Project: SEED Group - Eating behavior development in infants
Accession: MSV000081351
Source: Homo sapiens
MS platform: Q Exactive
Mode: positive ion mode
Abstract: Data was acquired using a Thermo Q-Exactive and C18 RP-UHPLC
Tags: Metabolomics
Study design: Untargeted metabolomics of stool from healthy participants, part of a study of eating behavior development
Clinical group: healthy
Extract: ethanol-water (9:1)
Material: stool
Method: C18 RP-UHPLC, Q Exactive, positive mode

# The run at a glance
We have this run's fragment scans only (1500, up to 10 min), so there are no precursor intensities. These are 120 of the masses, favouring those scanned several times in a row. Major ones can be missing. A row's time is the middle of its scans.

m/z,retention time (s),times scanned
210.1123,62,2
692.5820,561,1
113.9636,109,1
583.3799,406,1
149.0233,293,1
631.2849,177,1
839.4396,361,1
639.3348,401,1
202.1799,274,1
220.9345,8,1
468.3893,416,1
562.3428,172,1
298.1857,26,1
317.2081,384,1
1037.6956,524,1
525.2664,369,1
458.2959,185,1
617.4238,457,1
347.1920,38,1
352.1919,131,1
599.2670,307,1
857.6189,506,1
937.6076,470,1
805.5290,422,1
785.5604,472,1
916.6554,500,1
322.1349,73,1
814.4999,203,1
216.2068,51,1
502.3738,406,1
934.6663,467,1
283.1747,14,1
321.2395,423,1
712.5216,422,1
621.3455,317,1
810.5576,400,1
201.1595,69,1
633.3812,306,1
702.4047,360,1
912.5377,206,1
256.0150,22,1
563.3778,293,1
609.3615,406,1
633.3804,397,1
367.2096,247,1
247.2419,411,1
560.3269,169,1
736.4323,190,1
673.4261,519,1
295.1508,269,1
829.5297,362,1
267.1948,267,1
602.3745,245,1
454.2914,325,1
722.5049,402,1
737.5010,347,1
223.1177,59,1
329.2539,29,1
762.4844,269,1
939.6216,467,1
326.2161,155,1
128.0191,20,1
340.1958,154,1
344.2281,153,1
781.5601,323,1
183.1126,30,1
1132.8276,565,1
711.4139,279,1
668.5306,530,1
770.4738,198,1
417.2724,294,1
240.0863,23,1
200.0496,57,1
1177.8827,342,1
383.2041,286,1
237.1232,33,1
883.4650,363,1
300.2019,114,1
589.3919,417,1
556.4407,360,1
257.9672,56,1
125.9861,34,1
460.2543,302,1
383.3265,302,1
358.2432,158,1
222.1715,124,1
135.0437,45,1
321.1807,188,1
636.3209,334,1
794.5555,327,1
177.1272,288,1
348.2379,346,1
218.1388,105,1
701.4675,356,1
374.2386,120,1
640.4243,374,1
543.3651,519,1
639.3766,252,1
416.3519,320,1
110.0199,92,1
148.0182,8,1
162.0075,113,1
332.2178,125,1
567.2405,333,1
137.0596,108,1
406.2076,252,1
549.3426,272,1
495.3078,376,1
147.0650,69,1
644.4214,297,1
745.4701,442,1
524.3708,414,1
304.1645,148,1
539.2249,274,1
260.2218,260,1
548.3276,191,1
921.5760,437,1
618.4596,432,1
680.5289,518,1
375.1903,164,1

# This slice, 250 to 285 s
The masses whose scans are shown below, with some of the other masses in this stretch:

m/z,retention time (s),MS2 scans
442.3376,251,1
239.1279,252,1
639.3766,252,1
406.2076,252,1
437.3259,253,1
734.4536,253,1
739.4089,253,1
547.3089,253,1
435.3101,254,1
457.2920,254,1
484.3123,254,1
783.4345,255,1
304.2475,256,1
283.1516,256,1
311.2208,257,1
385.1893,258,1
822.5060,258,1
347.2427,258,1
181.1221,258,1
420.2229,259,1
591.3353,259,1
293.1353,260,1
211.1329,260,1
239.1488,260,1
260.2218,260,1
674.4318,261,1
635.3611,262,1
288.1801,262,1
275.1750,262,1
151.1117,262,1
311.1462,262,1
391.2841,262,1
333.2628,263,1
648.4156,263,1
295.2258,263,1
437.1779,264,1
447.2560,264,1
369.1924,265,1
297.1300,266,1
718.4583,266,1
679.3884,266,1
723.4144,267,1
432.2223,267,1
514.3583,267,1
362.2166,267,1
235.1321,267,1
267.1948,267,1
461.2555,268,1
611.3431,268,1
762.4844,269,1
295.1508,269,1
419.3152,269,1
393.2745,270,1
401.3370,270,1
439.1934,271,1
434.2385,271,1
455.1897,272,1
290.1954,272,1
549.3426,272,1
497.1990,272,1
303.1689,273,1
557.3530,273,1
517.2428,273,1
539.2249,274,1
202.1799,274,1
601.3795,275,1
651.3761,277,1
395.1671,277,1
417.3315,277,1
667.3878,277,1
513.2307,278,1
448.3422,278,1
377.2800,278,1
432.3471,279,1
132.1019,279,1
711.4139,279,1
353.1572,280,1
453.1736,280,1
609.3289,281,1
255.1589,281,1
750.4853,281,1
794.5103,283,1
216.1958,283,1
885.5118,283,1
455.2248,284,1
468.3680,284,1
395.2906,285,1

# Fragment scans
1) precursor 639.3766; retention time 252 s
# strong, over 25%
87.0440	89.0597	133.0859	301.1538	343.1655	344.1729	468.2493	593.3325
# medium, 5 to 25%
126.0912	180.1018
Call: Ion formula probably C35H51N4O7+.
Fragment ions: 593.3325: C33H45N4O6+ loss of C2H6O | 468.2493: C26H34N3O5+ loss of C9H17NO2 | 344.1729: C19H24N2O4+• | 343.1655: C19H23N2O4+ | 301.1538: C17H21N2O3+ | 180.1018: C10H14NO2+ | 126.0912: C7H12NO+ | 87.0440: C4H7O2+

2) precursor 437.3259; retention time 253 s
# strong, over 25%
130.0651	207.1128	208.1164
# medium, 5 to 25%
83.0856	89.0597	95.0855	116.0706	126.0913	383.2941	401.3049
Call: Ion formula probably C26H45O5+. Some main peaks are unassigned, so the spectrum may be mixed.

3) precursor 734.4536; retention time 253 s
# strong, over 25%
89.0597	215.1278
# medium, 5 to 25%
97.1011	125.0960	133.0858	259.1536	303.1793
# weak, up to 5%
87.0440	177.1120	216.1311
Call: Ion C33H68NO16+, likely [M+NH4]+ of C33H64O16; structure open.
Fragment ions: 303.1793: C15H27O6+ | 259.1536: C13H23O5+ | 215.1278: C11H19O4+ | 177.1120: C8H17O4+ | 125.0960: C8H13O+ | 97.1011: C7H13+ | 89.0597: C4H9O2+ | 87.0440: C4H7O2+

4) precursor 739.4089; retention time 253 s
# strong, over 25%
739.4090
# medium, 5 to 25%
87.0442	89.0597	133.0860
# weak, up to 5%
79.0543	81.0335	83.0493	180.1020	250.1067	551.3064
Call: Appears at about the same time as scan 3, and together they fit one molecule, C33H64O16, as [M+NH4]+ there and [M+Na]+ here. That would make the ion C33H64NaO16+.
Fragment ions: 739.4090: C33H64NaO16+ precursor | 89.0597: C4H9O2+ | 87.0442: C4H7O2+ | 83.0493: C5H7O+ | 81.0335: C5H5O+ | 79.0543: C6H7+

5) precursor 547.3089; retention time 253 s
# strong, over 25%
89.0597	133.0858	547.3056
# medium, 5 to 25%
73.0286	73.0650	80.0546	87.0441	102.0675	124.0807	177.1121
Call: Fragments with one fitting formula: 89.0597 C4H9O2+, 87.0441 C4H7O2+, 73.0650 C4H9O+, 73.0286 C3H5O2+. Often a marker: 89.0597 (polyethylene glycol unit); isomers are possible. Formula: undetermined. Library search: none.

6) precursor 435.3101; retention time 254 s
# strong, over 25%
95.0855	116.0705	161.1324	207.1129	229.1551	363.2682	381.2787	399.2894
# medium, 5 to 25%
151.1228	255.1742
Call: Precursor loses 2 H2O to 399.2894, 3 H2O to 381.2787. Fragments with one fitting formula: 161.1324 C12H17+, 151.1228 C9H15N2+, 116.0705 C5H10NO2+, 95.0855 C7H11+. Formula: undetermined. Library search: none.

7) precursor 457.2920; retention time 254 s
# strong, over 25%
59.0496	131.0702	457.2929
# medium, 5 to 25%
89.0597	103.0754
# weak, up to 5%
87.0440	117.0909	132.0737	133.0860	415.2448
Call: Fragments with one fitting formula: 103.0754 C5H11O2+, 89.0597 C4H9O2+, 87.0440 C4H7O2+, 59.0496 C3H7O+. Often a marker: 89.0597 (polyethylene glycol unit); isomers are possible. Formula candidates: C23H41N2O7+, score 0.10. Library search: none.

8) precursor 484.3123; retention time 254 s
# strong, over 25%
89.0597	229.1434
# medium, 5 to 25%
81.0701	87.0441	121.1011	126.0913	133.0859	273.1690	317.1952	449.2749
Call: Ion C22H46NO10+, likely [M+NH4]+ of C22H42O10; structure open.
Fragment ions: 449.2749: C22H41O9+ loss of H2O + NH3 | 229.1434: C12H21O4+ | 121.1011: C9H13+ | 89.0597: C4H9O2+ | 87.0441: C4H7O2+ | 81.0701: C6H9+
Chance of each structure for C22H42O10 [M+NH4]+: bis[2-[2-(2-hydroxyethoxy)ethoxy]ethyl] decanedioate, O=C(CCCCCCCCC(=O)OCCOCCOCCO)OCCOCCOCCO, p=0.12 | O=C(O)CCCCCCCCC(=O)OCCOCCOCCOCCOCCOCCO (in silico), p=0.06 | other, p=0.82

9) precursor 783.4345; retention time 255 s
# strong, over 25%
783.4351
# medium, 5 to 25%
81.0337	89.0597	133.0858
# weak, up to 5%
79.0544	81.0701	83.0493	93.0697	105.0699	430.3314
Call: Ion C35H68NaO17+, likely [M+Na]+ of C35H68O17; structure open. Another ion of the same compound would help confirm this.
Fragment ions: 783.4351: C35H68NaO17+ precursor | 105.0699: C8H9+ | 93.0697: C7H9+ | 89.0597: C4H9O2+ | 83.0493: C5H7O+ | 81.0701: C6H9+ | 81.0337: C5H5O+ | 79.0544: C6H7+

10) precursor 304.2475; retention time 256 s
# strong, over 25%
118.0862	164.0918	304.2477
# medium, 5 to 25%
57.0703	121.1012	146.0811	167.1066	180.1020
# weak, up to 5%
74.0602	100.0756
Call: Ion C16H34NO4+, likely [M]+ of C16H34NO4; structure open.
Fragment ions: 304.2477: C16H34NO4+ precursor | 167.1066: C10H15O2+ | 164.0918: C6H14NO4+ loss of C10H20 | 146.0811: C6H12NO3+ loss of C10H22O | 121.1012: C9H13+ | 118.0862: C5H12NO2+ loss of C11H22O2 | 100.0756: C5H10NO+ | 74.0602: C3H8NO+ | 57.0703: C4H9+
Chance of each structure for C16H34NO4 [M]+: CCCCCCCCCC[N+](CCO)(CCO)CC(=O)O (in silico), p=0.22 | other, p=0.78

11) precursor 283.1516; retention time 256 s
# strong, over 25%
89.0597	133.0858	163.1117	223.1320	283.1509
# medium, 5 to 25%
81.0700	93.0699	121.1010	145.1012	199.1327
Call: Ion formula probably C13H24NaO5+. This scan alone may not settle the call.
Fragment ions: 283.1509: C13H24NaO5+ precursor | 223.1320: C13H19O3+ | 199.1327: C11H19O3+ loss of C2H5NaO2 | 163.1117: C11H15O+ | 145.1012: C11H13+ | 121.1010: C9H13+ | 93.0699: C7H9+ | 89.0597: C4H9O2+ loss of C9H15NaO3 | 81.0700: C6H9+

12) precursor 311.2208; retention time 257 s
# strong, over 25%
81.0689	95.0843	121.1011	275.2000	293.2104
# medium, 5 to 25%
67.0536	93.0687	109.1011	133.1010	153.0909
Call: Composition C18H31O4+; not identified further. Likely class: Fatty Acyls.
Fragment ions: 293.2104: C18H29O3+ loss of H2O | 275.2000: C18H27O2+ loss of 2 H2O | 153.0909: C9H13O2+ loss of C9H18O2 | 121.1011: C9H13+ loss of C9H18O4 | 109.1011: C8H13+ | 81.0689: C6H9+ | 67.0536: C5H7+

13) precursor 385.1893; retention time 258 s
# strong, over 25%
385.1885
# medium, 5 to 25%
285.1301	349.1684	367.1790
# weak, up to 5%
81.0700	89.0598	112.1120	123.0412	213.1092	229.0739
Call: Precursor loses H2O to 367.1790, 2 H2O to 349.1684. Fragments with one fitting formula: 112.1120 C7H14N+, 89.0598 C4H9O2+, 81.0700 C6H9+. Formula candidates: C17H29N4O4S+, score 0.10. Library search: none.

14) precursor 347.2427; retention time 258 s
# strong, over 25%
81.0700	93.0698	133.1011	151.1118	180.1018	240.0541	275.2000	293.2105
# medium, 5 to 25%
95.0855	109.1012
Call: Ion C18H35O6+, likely [M+H]+ of C18H34O6; structure open.
Fragment ions: 293.2105: C18H29O3+ loss of 3 H2O | 275.2000: C18H27O2+ | 151.1118: C10H15O+ | 109.1012: C8H13+ | 95.0855: C7H11+ | 93.0698: C7H9+ | 81.0700: C6H9+

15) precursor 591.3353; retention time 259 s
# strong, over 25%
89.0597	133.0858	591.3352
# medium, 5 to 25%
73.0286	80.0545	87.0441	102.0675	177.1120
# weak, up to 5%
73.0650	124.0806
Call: Ion formula probably C27H52NaO12+. Another ion of the same compound would help confirm this.
Fragment ions: 591.3352: C27H52NaO12+ precursor | 177.1120: C8H17O4+ | 89.0597: C4H9O2+ | 87.0441: C4H7O2+ | 73.0650: C4H9O+ | 73.0286: C3H5O2+

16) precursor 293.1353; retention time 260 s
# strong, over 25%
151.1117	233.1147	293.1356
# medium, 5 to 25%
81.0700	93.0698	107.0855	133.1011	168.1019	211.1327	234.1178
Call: Ion formula probably C14H22NaO5+.
Fragment ions: 293.1356: C14H22NaO5+ precursor | 233.1147: C12H18NaO3+ loss of C2H4O2 | 211.1327: C12H19O3+ loss of C2H3NaO2 | 151.1117: C10H15O+ loss of C4H7NaO4 | 107.0855: C8H11+ loss of C6H11NaO5 | 93.0698: C7H9+ | 81.0700: C6H9+

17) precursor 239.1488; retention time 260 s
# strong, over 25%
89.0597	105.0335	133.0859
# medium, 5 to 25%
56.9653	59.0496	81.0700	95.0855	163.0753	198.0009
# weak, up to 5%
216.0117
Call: [M+H]+ of C10H22O6; probably pentaethylene glycol, OCCOCCOCCOCCOCCO or a near isomer. Likely class: Organooxygen compounds.
Fragment ions: 105.0335: C7H5O+ | 95.0855: C7H11+ | 89.0597: C4H9O2+ loss of C6H14O4 | 81.0700: C6H9+ | 59.0496: C3H7O+ loss of C7H16O5
Chance of each structure for C10H22O6 [M+H]+: pentaethylene glycol, OCCOCCOCCOCCOCCO, p=0.33 | other, p=0.67

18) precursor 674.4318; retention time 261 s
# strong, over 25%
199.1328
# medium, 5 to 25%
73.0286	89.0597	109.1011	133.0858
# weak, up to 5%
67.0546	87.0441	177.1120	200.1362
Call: Ion C31H64NO14+, likely [M+NH4]+ of C31H60O14; structure open.
Fragment ions: 199.1328: C11H19O3+ | 109.1011: C8H13+ | 89.0597: C4H9O2+ | 73.0286: C3H5O2+ | 67.0546: C5H7+

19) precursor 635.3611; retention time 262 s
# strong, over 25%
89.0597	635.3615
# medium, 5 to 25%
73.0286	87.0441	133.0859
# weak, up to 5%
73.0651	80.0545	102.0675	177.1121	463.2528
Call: Fragments with one fitting formula: 89.0597 C4H9O2+, 87.0441 C4H7O2+, 73.0651 C4H9O+, 73.0286 C3H5O2+. Often a marker: 89.0597 (polyethylene glycol unit); isomers are possible. Formula: undetermined. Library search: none.

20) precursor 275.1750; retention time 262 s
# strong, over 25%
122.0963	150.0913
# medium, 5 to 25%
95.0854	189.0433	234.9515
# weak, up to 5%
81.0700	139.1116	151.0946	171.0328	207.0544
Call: Ion formula probably C16H23N2O2+.
Fragment ions: 150.0913: C9H12NO+ loss of C7H11NO | 122.0963: C8H12N+ loss of C8H11NO2 | 95.0854: C7H11+ loss of C9H12N2O2 | 81.0700: C6H9+ loss of C10H14N2O2

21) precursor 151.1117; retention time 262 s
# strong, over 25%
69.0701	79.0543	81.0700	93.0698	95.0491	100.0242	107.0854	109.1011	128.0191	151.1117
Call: Composition C10H15O+; not identified further.
Fragment ions: 151.1117: C10H15O+ precursor | 109.1011: C8H13+ loss of C2H2O | 107.0854: C8H11+ loss of C2H4O | 95.0491: C6H7O+ loss of C4H8 | 93.0698: C7H9+ loss of C3H6O | 81.0700: C6H9+ loss of C4H6O | 79.0543: C6H7+ loss of C4H8O | 69.0701: C5H9+ loss of C5H6O

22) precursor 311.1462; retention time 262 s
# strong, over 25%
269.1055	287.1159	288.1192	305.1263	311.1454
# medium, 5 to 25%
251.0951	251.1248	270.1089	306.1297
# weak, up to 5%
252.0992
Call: Ion formula probably C14H24NaO6+. This scan alone may not settle the call. Some main peaks are unassigned, so the spectrum may be mixed.

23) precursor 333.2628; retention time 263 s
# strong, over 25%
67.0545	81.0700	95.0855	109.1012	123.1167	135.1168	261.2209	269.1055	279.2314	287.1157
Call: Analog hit: 13,14-dihydro Prostaglandin F1-alpha | CCCCCC(O)CCC1C(O)CC(O)C1CCCCCCC(=O)O | [M+H]+ | delta -26.0157 | -C2H2. (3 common, 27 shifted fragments) So [M+H]+ of C18H36O5. The formula is firmer than the structure.
Fragment ions: 279.2314: C18H31O2+ loss of 3 H2O | 261.2209: C18H29O+ | 135.1168: C10H15+ | 123.1167: C9H15+ | 109.1012: C8H13+ | 95.0855: C7H11+ | 81.0700: C6H9+ | 67.0545: C5H7+

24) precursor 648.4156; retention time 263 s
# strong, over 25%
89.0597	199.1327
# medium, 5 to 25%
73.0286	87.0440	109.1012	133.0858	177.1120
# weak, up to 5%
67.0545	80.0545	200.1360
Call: Ion C29H62NO14+, likely [M+NH4]+ of C29H58O14; structure open. This scan alone may not settle the call.
Fragment ions: 199.1327: C11H19O3+ | 177.1120: C8H17O4+ | 109.1012: C8H13+ | 89.0597: C4H9O2+ | 87.0440: C4H7O2+ | 73.0286: C3H5O2+ | 67.0545: C5H7+
Chance of each structure for C29H58O14 [M+NH4]+: CCC(C)C(=O)OCCOCCOCCOCCOCCOCCOCCOCCOCCOCCOCCOCCO, p=0.15 | CC(C)CC(=O)OCCOCCOCCOCCOCCOCCOCCOCCOCCOCCOCCOCCO (in silico), p=0.05 | CCCCC(=O)OCCOCCOCCOCCOCCOCCOCCOCCOCCOCCOCCOCCO (in silico), p=0.04 | other, p=0.76

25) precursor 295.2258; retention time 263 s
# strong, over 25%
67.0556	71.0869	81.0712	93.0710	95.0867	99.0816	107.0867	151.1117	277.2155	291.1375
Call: Composition C18H31O3+; not identified further. This scan alone may not settle the call.

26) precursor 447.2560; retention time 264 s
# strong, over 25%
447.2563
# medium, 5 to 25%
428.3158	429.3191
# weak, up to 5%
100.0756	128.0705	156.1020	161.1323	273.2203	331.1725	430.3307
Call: Composition C20H40NaO9+; not identified further. Another ion of the same compound would help confirm this.

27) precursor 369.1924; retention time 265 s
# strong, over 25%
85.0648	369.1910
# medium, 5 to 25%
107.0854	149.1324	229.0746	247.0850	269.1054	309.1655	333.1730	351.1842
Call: Precursor loses 2 H2O to 333.1730. Fragments with one fitting formula: 149.1324 C11H17+, 107.0854 C8H11+, 85.0648 C5H9O+. Formula: undetermined. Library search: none.

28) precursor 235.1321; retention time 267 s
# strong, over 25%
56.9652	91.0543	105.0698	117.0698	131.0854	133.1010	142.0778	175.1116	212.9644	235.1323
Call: Composition C14H19O3+; not identified further.
Fragment ions: 235.1323: C14H19O3+ precursor | 175.1116: C12H15O+ loss of C2H4O2 | 142.0778: C11H10+• | 131.0854: C10H11+ loss of C4H8O3 | 117.0698: C9H9+ loss of C5H10O3 | 105.0698: C8H9+ loss of C6H10O3 | 91.0543: C7H7+ loss of C7H12O3

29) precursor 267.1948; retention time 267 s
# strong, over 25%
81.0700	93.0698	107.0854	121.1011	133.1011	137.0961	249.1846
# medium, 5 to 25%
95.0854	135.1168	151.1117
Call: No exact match. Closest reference: FA 18:2;O3 ([M+H-2H2O]+ 293.2111), shifted by -26.0157 (-C2H2). (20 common, 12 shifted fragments) That gives C16H27O3+. The scaffold is a hypothesis.
Fragment ions: 249.1846: C16H25O2+ loss of H2O | 151.1117: C10H15O+ loss of C6H12O2 | 137.0961: C9H13O+ loss of C7H14O2 | 135.1168: C10H15+ loss of C6H12O3 | 121.1011: C9H13+ loss of C7H14O3 | 107.0854: C8H11+ loss of C8H16O3 | 95.0854: C7H11+ loss of C9H16O3 | 93.0698: C7H9+ loss of C9H18O3 | 81.0700: C6H9+ loss of C10H18O3

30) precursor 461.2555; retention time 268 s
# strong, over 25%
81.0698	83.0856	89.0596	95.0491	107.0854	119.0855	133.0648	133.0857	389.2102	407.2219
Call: Fragments with one fitting formula: 119.0855 C9H11+, 107.0854 C8H11+, 89.0596 C4H9O2+, 83.0856 C6H11+, 81.0698 C6H9+. Often a marker: 89.0596 (polyethylene glycol unit); isomers are possible. Formula: undetermined. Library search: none.

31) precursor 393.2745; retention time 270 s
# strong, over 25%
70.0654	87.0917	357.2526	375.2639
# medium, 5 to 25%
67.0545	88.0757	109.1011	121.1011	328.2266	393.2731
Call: Ion C22H37N2O4+, likely [M+H]+ of C22H36N2O4; structure open.
Fragment ions: 393.2731: C22H37N2O4+ precursor | 375.2639: C22H35N2O3+ loss of H2O | 357.2526: C22H33N2O2+ loss of 2 H2O | 328.2266: C21H30NO2+ | 121.1011: C9H13+ | 109.1011: C8H13+ | 88.0757: C4H10NO+ | 87.0917: C4H11N2+ | 70.0654: C4H8N+ | 67.0545: C5H7+

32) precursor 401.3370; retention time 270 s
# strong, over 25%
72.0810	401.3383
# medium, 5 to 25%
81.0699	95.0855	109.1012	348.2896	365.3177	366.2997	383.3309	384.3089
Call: Ion C22H45N2O4+, likely [M+H]+ of C22H44N2O4; structure open.
Fragment ions: 401.3383: C22H45N2O4+ precursor | 384.3089: C22H42NO4+ loss of NH3 | 366.2997: C22H40NO3+ loss of H2O + NH3 | 365.3177: C22H41N2O2+ loss of 2 H2O | 348.2896: C22H38NO2+ loss of 2 H2O + NH3 | 109.1012: C8H13+ | 95.0855: C7H11+ | 81.0699: C6H9+ | 72.0810: C4H10N+

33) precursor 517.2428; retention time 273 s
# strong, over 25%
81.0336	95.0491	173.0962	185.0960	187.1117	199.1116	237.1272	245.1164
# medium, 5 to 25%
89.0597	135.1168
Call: Ion C28H37O9+, likely [M+H]+ of C28H36O9; structure open.
Fragment ions: 245.1164: C15H17O3+ | 237.1272: C17H17O+ | 199.1116: C14H15O+ | 187.1117: C13H15O+ | 185.0960: C13H13O+ | 173.0962: C12H13O+ | 135.1168: C10H15+ | 95.0491: C6H7O+ | 89.0597: C4H9O2+ | 81.0336: C5H5O+

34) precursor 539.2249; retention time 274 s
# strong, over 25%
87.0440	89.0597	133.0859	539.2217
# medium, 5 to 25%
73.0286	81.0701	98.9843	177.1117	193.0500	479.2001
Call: Elutes with scan 33, and together they fit one molecule, C28H36O9, as [M+H]+ there and [M+Na]+ here. Going by this scan only: Ion formula probably C25H40KO10+. Another ion of the same compound would help confirm this.
Fragment ions: 539.2217: C25H40KO10+ precursor | 193.0500: C10H9O4+ | 177.1117: C8H17O4+ | 98.9843: C2H4KO2+ | 89.0597: C4H9O2+ | 87.0440: C4H7O2+ | 81.0701: C6H9+ | 73.0286: C3H5O2+

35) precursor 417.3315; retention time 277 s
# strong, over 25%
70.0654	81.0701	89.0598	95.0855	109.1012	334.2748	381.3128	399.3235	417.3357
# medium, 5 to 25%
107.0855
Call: Ion C22H45N2O5+; neutral C22H44N2O5, RDBE 2; structure open.
Fragment ions: 417.3357: C22H45N2O5+ precursor | 399.3235: C22H43N2O4+ loss of H2O | 381.3128: C22H41N2O3+ loss of 2 H2O | 334.2748: C21H36NO2+ | 109.1012: C8H13+ | 107.0855: C8H11+ | 95.0855: C7H11+ | 81.0701: C6H9+ | 70.0654: C4H8N+

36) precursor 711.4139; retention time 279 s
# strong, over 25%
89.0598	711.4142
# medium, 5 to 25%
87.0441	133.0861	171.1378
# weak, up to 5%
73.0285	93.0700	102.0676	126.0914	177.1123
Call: Ion C32H64NaO15+, likely [M+Na]+ of C32H64O15; structure open. Another ion of the same compound would help confirm this.
Fragment ions: 711.4142: C32H64NaO15+ precursor | 177.1123: C8H17O4+ | 171.1378: C10H19O2+ | 93.0700: C7H9+ | 89.0598: C4H9O2+ | 87.0441: C4H7O2+ | 73.0285: C3H5O2+

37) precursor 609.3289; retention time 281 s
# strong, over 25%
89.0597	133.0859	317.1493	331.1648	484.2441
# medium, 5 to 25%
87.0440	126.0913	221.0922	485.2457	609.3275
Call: Ion C33H45N4O7+, likely [M+H]+ of C33H44N4O7; structure open.
Fragment ions: 609.3275: C33H45N4O7+ precursor | 484.2441: C26H34N3O6+ loss of C7H11NO | 331.1648: C18H23N2O4+ | 317.1493: C17H21N2O4+ | 221.0922: C11H13N2O3+ | 126.0913: C7H12NO+ | 87.0440: C4H7O2+

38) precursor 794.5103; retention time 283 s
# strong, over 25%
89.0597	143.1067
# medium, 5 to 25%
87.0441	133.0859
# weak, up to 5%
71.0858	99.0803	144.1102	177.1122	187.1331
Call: Ion C36H76NO17+, likely [M+NH4]+ of C36H72O17; structure open.
Fragment ions: 177.1122: C8H17O4+ | 143.1067: C8H15O2+ | 89.0597: C4H9O2+ | 87.0441: C4H7O2+
Chance of each structure for C36H72O17 [M+NH4]+: CCCCCC(=O)OCCOCCOCCOCCOCCOCCOCCOCCOCCOCCOCCOCCOCCOCCOCCO (in silico), p=0.15 | CCC(C)(C)C(=O)OCCOCCOCCOCCOCCOCCOCCOCCOCCOCCOCCOCCOCCOCCOCCO, p=0.07 | other, p=0.78

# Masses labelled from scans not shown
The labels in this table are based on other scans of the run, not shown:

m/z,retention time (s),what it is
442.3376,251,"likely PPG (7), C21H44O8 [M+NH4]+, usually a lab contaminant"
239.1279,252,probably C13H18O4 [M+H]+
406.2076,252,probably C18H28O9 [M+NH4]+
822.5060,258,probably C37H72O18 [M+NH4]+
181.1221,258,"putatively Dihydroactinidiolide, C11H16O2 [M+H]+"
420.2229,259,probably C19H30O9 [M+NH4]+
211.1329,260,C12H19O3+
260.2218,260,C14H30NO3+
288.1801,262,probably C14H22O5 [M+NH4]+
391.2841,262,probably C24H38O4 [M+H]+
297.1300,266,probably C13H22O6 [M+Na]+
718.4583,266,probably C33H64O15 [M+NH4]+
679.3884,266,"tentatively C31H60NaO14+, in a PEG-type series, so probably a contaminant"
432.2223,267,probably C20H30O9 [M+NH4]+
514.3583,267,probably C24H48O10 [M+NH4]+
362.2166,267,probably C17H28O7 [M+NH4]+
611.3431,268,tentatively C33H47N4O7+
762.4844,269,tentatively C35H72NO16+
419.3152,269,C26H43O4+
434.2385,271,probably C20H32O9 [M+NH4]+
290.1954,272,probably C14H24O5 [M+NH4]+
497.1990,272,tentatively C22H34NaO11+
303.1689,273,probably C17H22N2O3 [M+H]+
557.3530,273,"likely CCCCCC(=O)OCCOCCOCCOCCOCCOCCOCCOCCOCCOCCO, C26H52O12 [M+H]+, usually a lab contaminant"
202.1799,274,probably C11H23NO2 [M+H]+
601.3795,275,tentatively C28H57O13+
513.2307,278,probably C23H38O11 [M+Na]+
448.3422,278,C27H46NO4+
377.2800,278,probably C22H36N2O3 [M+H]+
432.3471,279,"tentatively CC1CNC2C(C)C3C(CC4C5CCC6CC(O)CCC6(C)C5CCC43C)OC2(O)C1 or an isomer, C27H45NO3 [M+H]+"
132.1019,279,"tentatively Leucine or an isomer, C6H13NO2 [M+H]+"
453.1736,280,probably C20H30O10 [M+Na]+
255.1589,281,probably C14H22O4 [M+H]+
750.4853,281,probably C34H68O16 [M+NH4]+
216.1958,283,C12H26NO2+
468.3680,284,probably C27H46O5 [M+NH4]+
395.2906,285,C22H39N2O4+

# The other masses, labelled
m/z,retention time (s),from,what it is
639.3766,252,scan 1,tentatively C35H51N4O7+
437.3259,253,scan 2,tentatively C26H45O5+ (the spectrum may be mixed)
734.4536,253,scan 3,"probably C33H64O16 [M+NH4]+, in a PEG-type series, so probably a contaminant"
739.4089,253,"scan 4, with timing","probably [M+Na]+ of the molecule that gives 734.4536 (C33H64O16), in a PEG-type series, so probably a contaminant"
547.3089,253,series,"probably a PEG-type polymer or detergent, in a series 44.026 Da apart in neutral mass"
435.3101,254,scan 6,no label
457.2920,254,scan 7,no label
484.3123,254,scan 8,probably C22H42O10 [M+NH4]+
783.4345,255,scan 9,probably C35H68O17 [M+Na]+
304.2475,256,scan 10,probably C16H34NO4 [M]+
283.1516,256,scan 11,tentatively C13H24NaO5+
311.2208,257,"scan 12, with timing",probably [M+H-2H2O]+ of the molecule that gives 347.2427 (C18H34O6)
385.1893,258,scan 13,no label
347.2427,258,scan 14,probably C18H34O6 [M+H]+
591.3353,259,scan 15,"tentatively C27H52NaO12+, in a PEG-type series, so probably a contaminant"
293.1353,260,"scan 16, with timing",probably [M+Na]+ of the molecule that gives 288.1801 (C14H22O5)
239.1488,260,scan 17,"likely pentaethylene glycol or an isomer, C10H22O6 [M+H]+, usually a lab contaminant"
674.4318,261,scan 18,probably C31H60O14 [M+NH4]+
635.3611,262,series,"probably a PEG-type polymer or detergent, in a series 44.026 Da apart in neutral mass"
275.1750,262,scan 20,tentatively C16H23N2O2+
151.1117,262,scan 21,C10H15O+
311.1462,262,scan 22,tentatively C14H24NaO6+ (the spectrum may be mixed)
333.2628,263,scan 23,probably C18H36O5 [M+H]+
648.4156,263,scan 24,probably C29H58O14 [M+NH4]+
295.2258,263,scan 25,probably C18H31O3+
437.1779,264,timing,probably [M+Na]+ of the molecule that gives 432.2223 (C20H30O9)
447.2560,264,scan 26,probably C20H40NaO9+
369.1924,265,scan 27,no label
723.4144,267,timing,probably [M+Na]+ of the molecule that gives 718.4583 (C33H64O15)
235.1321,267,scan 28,C14H19O3+
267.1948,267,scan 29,C16H27O3+
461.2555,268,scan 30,no label
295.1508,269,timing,probably [M+Na]+ of the molecule that gives 290.1954 (C14H24O5)
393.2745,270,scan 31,probably C22H36N2O4 [M+H]+
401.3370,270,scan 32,probably C22H44N2O4 [M+H]+
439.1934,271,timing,probably [M+Na]+ of the molecule that gives 434.2385 (C20H32O9)
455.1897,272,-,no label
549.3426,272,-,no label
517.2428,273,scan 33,probably C28H36O9 [M+H]+
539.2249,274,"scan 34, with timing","tentatively C25H40KO10+, though it may just be [M+Na]+ of the molecule that gives 517.2428 (C28H36O9)"
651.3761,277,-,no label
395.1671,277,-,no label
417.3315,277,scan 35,C22H45N2O5+
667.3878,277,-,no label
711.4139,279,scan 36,probably C32H64O15 [M+Na]+
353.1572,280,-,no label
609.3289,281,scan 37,probably C33H44N4O7 [M+H]+
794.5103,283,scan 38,probably C36H72O17 [M+NH4]+
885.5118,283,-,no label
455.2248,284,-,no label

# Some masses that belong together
- At 253 s, 2 masses probably come from one molecule, C33H64O16, in a PEG-type series, so probably a contaminant: 734.4536 [M+NH4]+ and 739.4089 [M+Na]+.
- At 258 s, 2 masses probably come from one molecule, C18H34O6: 347.2427 [M+H]+ and 311.2208 [M+H-2H2O]+.
- At 262 s, 2 masses probably come from one molecule, C14H22O5: 288.1801 [M+NH4]+ and 293.1353 [M+Na]+.
- At 266 s, 2 masses probably come from one molecule, C33H64O15: 718.4583 [M+NH4]+ and 723.4144 [M+Na]+.
- At 267 s, 2 masses probably come from one molecule, C20H30O9: 432.2223 [M+NH4]+ and 437.1779 [M+Na]+.
- At 271 s, 2 masses probably come from one molecule, C20H32O9: 434.2385 [M+NH4]+ and 439.1934 [M+Na]+.
- At 272 s, 2 masses probably come from one molecule, C14H24O5: 290.1954 [M+NH4]+ and 295.1508 [M+Na]+.